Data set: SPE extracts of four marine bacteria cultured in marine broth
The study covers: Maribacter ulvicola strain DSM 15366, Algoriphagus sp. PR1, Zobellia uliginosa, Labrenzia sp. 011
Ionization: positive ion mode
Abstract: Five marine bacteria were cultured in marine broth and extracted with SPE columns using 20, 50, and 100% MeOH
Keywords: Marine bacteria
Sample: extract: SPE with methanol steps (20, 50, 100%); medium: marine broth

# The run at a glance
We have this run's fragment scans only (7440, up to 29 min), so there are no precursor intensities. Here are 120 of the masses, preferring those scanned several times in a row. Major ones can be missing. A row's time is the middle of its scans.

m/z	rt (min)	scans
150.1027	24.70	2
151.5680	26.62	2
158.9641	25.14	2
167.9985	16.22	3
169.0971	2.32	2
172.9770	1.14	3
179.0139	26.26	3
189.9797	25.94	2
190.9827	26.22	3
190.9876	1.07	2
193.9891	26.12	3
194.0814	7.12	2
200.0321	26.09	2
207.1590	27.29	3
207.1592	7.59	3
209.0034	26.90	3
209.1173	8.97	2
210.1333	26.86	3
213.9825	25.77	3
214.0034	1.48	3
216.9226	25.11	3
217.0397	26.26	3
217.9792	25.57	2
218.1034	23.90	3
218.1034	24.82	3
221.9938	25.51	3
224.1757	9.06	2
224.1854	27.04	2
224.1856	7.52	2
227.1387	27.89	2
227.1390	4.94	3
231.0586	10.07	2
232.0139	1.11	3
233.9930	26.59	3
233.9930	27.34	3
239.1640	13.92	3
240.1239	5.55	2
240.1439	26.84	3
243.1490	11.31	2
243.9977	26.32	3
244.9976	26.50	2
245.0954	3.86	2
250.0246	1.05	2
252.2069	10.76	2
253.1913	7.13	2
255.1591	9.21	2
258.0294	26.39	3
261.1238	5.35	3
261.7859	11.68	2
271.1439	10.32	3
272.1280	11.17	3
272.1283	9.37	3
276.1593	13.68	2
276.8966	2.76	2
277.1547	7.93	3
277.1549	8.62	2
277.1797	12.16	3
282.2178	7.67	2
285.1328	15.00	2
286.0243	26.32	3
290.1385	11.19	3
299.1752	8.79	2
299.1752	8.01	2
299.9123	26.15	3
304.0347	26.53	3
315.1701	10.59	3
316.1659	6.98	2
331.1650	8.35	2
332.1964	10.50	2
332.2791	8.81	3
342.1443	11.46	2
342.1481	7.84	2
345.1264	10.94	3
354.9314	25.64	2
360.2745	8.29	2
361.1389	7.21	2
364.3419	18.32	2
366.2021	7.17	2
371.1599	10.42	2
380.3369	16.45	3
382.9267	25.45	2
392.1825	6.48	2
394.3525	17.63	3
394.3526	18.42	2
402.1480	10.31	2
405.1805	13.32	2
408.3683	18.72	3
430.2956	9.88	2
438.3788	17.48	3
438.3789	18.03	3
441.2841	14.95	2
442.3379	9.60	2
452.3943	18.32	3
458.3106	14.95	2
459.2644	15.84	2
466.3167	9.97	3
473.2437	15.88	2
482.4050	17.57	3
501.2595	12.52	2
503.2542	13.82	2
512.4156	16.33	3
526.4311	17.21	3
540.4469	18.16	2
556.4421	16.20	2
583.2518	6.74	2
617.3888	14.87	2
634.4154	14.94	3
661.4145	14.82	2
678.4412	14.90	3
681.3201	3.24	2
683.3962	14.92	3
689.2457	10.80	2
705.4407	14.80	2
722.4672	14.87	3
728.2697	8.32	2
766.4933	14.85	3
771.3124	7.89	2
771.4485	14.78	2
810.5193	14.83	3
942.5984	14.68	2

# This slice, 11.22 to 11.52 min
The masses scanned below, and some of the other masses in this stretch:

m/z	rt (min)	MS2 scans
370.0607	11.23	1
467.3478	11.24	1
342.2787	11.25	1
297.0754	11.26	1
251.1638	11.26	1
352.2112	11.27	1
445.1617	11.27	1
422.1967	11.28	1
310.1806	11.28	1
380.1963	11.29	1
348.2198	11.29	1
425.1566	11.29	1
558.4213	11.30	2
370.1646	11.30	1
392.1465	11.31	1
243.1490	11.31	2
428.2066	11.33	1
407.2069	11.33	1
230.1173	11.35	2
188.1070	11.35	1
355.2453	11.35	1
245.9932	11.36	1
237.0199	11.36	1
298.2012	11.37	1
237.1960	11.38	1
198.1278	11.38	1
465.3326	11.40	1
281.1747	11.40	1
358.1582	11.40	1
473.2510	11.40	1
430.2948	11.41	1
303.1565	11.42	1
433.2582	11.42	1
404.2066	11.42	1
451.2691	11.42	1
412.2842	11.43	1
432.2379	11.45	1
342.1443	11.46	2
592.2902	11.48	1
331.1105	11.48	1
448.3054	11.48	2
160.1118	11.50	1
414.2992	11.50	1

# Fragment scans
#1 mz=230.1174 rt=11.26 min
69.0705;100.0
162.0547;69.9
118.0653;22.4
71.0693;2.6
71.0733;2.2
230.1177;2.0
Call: Likely formula C14H15NO2 ([M+H]+, ion C14H16NO2+). Estimated probability 0.99. Likely class: Indoles and derivatives.
Ranked candidates for C14H15NO2 [M+H]+:
1-(3-methylbut-2-enyl)indole-3-carboxylic acid, CC(C)=CCn1cc(C(=O)O)c2ccccc21: 0.48
none of these: 0.52
Fragment ions:
230.1177 precursor
162.0547 C9H8NO2+ (loss of C5H8)
118.0653 C8H8N+
69.0705 C5H9+

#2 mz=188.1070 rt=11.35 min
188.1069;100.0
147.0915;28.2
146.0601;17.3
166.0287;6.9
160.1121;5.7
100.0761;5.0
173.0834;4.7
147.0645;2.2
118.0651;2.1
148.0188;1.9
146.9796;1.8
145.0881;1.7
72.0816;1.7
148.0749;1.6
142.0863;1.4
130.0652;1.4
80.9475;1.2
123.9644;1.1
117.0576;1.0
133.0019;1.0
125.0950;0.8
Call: Ion formula C12H14NO+; adduct and structure open.

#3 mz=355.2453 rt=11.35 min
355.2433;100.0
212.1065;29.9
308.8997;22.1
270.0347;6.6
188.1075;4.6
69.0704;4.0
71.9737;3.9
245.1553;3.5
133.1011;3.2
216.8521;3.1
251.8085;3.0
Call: Small ions: 133.1011 C10H13+, 69.0704 C5H9+.

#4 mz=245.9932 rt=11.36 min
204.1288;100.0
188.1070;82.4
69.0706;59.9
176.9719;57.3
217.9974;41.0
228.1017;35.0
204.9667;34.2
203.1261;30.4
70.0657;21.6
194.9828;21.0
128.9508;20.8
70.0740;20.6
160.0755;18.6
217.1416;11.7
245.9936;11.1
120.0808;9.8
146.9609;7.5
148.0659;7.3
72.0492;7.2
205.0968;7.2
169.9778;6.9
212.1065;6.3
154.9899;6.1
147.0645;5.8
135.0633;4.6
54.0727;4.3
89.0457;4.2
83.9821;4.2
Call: Losses from the precursor: CO to 217.9974.

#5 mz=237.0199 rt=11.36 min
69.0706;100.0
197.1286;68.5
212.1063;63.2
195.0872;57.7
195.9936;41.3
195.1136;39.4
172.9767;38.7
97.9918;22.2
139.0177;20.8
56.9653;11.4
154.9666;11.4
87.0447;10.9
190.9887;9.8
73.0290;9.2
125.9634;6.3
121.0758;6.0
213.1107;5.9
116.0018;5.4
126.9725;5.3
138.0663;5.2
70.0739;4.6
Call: Small ions: 87.0447 C4H7O2+, 73.0290 C3H5O2+.

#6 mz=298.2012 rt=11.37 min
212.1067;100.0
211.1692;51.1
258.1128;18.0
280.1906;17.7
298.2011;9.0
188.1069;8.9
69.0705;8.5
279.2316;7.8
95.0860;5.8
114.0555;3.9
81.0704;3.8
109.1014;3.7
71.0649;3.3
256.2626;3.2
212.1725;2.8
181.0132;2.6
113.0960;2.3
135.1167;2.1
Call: Likely formula C16H27NO4 ([M+H]+, ion C16H28NO4+). Some main peaks are unassigned, so the spectrum may be mixed.

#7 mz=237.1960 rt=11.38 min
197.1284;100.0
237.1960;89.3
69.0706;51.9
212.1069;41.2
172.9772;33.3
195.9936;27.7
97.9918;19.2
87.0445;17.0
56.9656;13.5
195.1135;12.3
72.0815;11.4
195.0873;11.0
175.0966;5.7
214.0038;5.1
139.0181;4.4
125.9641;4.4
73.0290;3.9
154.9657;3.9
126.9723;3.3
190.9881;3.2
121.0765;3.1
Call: Small ions: 72.0815 C4H10N+, 69.0706 C5H9+.

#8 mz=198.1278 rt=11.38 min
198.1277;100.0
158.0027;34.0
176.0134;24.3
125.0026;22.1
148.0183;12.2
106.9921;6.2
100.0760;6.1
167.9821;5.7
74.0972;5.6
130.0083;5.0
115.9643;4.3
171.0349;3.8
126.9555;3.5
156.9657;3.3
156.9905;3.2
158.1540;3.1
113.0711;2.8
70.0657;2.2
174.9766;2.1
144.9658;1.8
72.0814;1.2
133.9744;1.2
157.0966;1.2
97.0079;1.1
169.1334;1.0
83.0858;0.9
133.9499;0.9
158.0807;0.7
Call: Ion formula probably C14H16N+. Possibly formed in the source.

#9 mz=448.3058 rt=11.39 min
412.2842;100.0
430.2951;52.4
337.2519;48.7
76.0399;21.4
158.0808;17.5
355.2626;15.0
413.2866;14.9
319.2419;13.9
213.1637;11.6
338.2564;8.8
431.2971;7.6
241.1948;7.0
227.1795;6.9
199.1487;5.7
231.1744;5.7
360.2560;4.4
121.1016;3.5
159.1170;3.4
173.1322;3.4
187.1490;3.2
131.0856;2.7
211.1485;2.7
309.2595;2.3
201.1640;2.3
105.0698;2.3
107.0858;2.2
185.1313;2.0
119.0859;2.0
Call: [M+H-H2O]+, C26H43NO6, CC(CCC(=O)NCC(=O)O)C1CCC2C3C(O)CC4CC(O)CCC4(C)C3CC(O)C12C, glycocholic acid [level 2].
Fragment ions:
430.2951 C26H40NO4+ (loss of H2O)
412.2842 C26H38NO3+ (loss of 2 H2O)
355.2626 C24H35O2+ (loss of C2H7NO3)
337.2519 C24H33O+
319.2419 C24H31+
241.1948 C18H25+
227.1795 C17H23+
213.1637 C16H21+
211.1485 C16H19+
201.1640 C15H21+
199.1487 C15H19+
173.1322 C13H17+
159.1170 C12H15+
158.0808 C7H12NO3+ from *C(C)CCC(=O)NCC(=O)O
131.0856 C10H11+
121.1016 C9H13+
119.0859 C9H11+
107.0858 C8H11+
105.0698 C8H9+
76.0399 C2H6NO2+

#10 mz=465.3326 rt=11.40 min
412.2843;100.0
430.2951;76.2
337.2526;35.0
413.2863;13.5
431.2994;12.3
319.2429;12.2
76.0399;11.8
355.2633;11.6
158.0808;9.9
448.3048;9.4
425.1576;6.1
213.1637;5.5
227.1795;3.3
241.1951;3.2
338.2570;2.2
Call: Likely formula C26H41NO5 ([M+NH4]+, ion C26H45N2O5+). Estimated probability 0.87. Likely class: Steroids and steroid derivatives.
Fragment ions:
448.3048 C26H42NO5+ (loss of NH3)
430.2951 C26H40NO4+ (loss of H2O + NH3)
412.2843 C26H38NO3+ (loss of 2 H2O + NH3)
355.2633 C24H35O2+
337.2526 C24H33O+
319.2429 C24H31+
213.1637 C16H21+
158.0808 C7H12NO3+
76.0399 C2H6NO2+

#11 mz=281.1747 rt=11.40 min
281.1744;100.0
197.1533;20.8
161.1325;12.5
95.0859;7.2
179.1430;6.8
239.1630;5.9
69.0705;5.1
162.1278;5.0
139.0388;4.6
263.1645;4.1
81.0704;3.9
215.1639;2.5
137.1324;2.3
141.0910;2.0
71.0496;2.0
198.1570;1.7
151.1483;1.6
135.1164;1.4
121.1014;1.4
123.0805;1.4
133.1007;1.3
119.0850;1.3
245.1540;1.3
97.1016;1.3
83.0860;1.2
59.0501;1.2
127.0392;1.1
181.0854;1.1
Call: Ion formula C16H25O4+; adduct and structure open. Estimated probability 0.99.
Fragment ions:
281.1744 precursor
263.1645 C16H23O3+ (loss of H2O)
245.1540 C16H21O2+ (loss of 2 H2O)
239.1630 C14H23O3+ (loss of C2H2O)
215.1639 C12H23O3+ (loss of C4H2O)
197.1533 C12H21O2+ (loss of C4H4O2)
181.0854 C10H13O3+
179.1430 C12H19O+
161.1325 C12H17+
151.1483 C11H19+
141.0910 C8H13O2+
139.0388 C7H7O3+
137.1324 C10H17+
135.1164 C10H15+
133.1007 C10H13+
127.0392 C6H7O3+
123.0805 C8H11O+
121.1014 C9H13+
119.0850 C9H11+
97.1016 C7H13+
95.0859 C7H11+
83.0860 C6H11+
81.0704 C6H9+
71.0496 C4H7O+
69.0705 C5H9+

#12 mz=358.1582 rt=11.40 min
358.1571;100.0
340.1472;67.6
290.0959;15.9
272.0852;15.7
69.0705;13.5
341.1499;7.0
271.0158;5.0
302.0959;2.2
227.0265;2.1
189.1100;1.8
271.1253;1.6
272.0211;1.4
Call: Formula candidates: C19H24N3O2S+ 0.69. The first would be C19H23N3O2S as [M+H]+. Assuming C19H24N3O2S+: fragments: 340.1472 C19H22N3OS+, 290.0959 C14H16N3O2S+, 272.0852 C14H14N3OS+, 69.0705 C5H9+. Losses from the precursor: H2O to 340.1472, C5H8 to 290.0959.

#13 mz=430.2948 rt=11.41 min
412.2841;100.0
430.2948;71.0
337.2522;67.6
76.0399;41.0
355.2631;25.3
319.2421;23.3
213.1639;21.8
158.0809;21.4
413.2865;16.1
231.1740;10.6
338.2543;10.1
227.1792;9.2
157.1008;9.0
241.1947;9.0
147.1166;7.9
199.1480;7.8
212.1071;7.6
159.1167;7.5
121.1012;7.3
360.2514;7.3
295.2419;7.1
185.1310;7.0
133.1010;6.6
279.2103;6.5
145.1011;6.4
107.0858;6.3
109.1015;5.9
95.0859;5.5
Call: Comes out with scan 9, and the two masses fit one molecule, C26H43NO6, as [M+H-H2O]+ there and [M+H-2H2O]+ here. That would make the ion C26H40NO4+.
Fragment ions:
430.2948 precursor
412.2841 C26H38NO3+ (loss of H2O)
360.2514 C22H34NO3+ (loss of C4H6O)
355.2631 C24H35O2+ (loss of C2H5NO2)
337.2522 C24H33O+ (loss of C2H7NO3)
319.2421 C24H31+
295.2419 C22H31+
279.2103 C21H27+
241.1947 C18H25+
231.1740 C16H23O+
227.1792 C17H23+
213.1639 C16H21+
212.1071 C14H14NO+
199.1480 C15H19+
159.1167 C12H15+
158.0809 C7H12NO3+
157.1008 C12H13+
147.1166 C11H15+
145.1011 C11H13+
133.1010 C10H13+
121.1012 C9H13+
109.1015 C8H13+
107.0858 C8H11+
95.0859 C7H11+
76.0399 C2H6NO2+

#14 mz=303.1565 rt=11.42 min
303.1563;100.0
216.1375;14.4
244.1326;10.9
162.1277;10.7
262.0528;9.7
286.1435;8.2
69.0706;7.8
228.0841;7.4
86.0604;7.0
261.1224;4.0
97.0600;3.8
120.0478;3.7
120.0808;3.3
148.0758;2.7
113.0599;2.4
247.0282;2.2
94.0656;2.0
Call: Small ions: 162.1277 C11H16N+, 120.0808 C8H10N+, 113.0599 C6H9O2+, 94.0656 C6H8N+, 86.0604 C4H8NO+, 69.0706 C5H9+. Commonly read as 120.0808 (phenylalanine immonium), though other structures fit.

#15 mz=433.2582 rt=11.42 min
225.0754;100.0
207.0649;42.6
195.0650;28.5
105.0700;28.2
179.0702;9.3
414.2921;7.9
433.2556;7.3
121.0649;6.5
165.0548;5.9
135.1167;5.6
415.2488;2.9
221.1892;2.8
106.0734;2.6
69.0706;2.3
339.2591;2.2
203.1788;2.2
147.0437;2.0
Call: Ion formula probably C25H37O6+. Estimated probability 0.80.
Fragment ions:
433.2556 precursor
225.0754 C11H13O5+
207.0649 C11H11O4+
195.0650 C10H11O4+
179.0702 C10H11O3+
165.0548 C9H9O3+
135.1167 C10H15+
121.0649 C8H9O+
105.0700 C8H9+

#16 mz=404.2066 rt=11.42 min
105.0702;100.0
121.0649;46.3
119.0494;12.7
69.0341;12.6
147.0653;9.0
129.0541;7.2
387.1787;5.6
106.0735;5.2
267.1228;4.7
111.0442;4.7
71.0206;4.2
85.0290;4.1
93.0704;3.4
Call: Likely formula C22H26O6 ([M+NH4]+, ion C22H30NO6+). Estimated probability 0.97.
Ranked candidates for C22H26O6 [M+NH4]+:
Cc1ccc(C2OC3COC(c4ccc(C)cc4)OC3C(C(O)CO)O2)cc1: 0.47
Cc1ccc(C2OCC(C(O)C(O)C3COC(c4ccc(C)cc4)O3)O2)cc1: 0.09
Cc1ccccc1C1OC2COC(c3ccccc3C)OC2C(C(O)CO)O1: 0.04
Cc1ccc(C2OCC(C3OC(c4ccc(C)cc4)OC3C(O)CO)O2)cc1: 0.03
none of these: 0.37
Fragment ions:
387.1787 C22H27O6+ (loss of NH3)
267.1228 C14H19O5+
147.0653 C6H11O4+
129.0541 C6H9O3+
121.0649 C8H9O+
119.0494 C8H7O+
111.0442 C6H7O2+
105.0702 C8H9+
85.0290 C4H5O2+
69.0341 C4H5O+

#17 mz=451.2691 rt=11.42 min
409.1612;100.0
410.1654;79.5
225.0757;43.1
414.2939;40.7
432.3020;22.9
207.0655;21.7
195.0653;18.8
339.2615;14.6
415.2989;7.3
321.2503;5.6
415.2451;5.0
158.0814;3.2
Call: Ion formula probably C25H39O7+. Another ion of the same compound would help confirm this. Some main peaks are unassigned, so the spectrum may be mixed.

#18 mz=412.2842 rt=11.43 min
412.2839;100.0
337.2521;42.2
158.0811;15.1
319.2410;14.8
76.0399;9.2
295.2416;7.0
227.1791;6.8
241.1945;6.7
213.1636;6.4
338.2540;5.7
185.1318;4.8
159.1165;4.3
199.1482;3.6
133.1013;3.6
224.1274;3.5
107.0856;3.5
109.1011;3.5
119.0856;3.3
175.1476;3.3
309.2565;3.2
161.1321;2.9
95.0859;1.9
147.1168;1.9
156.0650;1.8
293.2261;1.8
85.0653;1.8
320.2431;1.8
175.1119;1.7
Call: Elutes with scan 10, and the two masses fit one molecule, C26H41NO5, as [M+NH4]+ there and [M+H-2H2O]+ here. The ion is then C26H38NO3+.
Fragment ions:
412.2839 precursor
337.2521 C24H33O+ (loss of C2H5NO2)
319.2410 C24H31+ (loss of C2H7NO3)
241.1945 C18H25+
227.1791 C17H23+
213.1636 C16H21+
199.1482 C15H19+
185.1318 C14H17+
175.1476 C13H19+
175.1119 C12H15O+
161.1321 C12H17+
159.1165 C12H15+
158.0811 C7H12NO3+
156.0650 C7H10NO3+
147.1168 C11H15+
133.1013 C10H13+
119.0856 C9H11+
109.1011 C8H13+
107.0856 C8H11+
95.0859 C7H11+
85.0653 C5H9O+
76.0399 C2H6NO2+

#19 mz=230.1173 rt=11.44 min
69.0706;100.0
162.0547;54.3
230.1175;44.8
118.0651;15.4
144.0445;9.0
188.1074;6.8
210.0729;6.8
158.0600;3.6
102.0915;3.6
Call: Ion formula C14H16NO2+; adduct and structure open. Estimated probability 1.00. Likely class: Indoles and derivatives.
Fragment ions:
230.1175 precursor
188.1074 C12H14NO+ (loss of C2H2O)
162.0547 C9H8NO2+ (loss of C5H8)
144.0445 C9H6NO+ (loss of C5H10O)
118.0651 C8H8N+
69.0706 C5H9+

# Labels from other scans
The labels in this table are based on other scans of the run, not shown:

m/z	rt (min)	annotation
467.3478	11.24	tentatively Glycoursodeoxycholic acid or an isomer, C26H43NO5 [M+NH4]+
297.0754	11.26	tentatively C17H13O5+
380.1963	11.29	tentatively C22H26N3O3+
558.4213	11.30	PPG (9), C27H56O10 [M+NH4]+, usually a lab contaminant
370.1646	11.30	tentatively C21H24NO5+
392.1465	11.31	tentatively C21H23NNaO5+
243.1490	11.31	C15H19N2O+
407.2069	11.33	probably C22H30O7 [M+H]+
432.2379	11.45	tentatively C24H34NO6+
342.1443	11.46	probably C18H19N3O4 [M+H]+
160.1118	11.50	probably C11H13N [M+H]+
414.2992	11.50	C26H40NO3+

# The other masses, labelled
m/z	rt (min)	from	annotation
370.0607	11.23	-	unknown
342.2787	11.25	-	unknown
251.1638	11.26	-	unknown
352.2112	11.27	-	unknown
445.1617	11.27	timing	probably [M+K]+ of the molecule that gives 407.2069 (C22H30O7)
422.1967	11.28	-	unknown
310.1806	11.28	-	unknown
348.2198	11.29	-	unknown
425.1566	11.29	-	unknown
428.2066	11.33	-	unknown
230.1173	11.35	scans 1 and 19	probably C14H15NO2 [M+H]+
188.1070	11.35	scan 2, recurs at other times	probably C12H14NO+ (perhaps background, or a peak's tail)
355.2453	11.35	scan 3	unknown
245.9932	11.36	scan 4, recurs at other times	unknown (perhaps background, or a peak's tail)
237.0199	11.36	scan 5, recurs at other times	unknown (perhaps background, or a peak's tail)
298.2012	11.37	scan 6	probably C16H27NO4 [M+H]+ (the spectrum may be mixed)
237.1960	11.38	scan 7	unknown
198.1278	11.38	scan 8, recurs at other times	tentatively C14H16N+ (perhaps background, or a peak's tail)
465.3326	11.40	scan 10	probably C26H41NO5 [M+NH4]+
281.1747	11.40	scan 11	C16H25O4+
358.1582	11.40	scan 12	unknown
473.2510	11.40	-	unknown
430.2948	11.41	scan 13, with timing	probably [M+H-2H2O]+ of the molecule that gives 448.3054 (putatively glycocholic acid)
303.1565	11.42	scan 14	unknown
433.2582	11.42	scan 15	tentatively C25H37O6+
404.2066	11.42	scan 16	probably C22H26O6 [M+NH4]+
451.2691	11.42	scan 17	tentatively C25H39O7+ (the spectrum may be mixed)
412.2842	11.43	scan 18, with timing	probably [M+H-2H2O]+ of the molecule that gives 465.3326 (C26H41NO5)
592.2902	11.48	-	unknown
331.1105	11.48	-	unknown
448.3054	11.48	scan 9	putatively glycocholic acid, C26H43NO6 [M+H-H2O]+

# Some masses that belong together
- At 11.33 min, 2 masses probably come from one molecule, C22H30O7: 407.2069 [M+H]+ and 445.1617 [M+K]+.
- At 11.40 min, 2 masses probably come from one molecule, C26H41NO5: 465.3326 [M+NH4]+ and 412.2842 [M+H-2H2O]+.
- At 11.48 min, 2 masses probably come from one molecule, putatively glycocholic acid (C26H43NO6): 448.3054 [M+H-H2O]+ and 430.2948 [M+H-2H2O]+.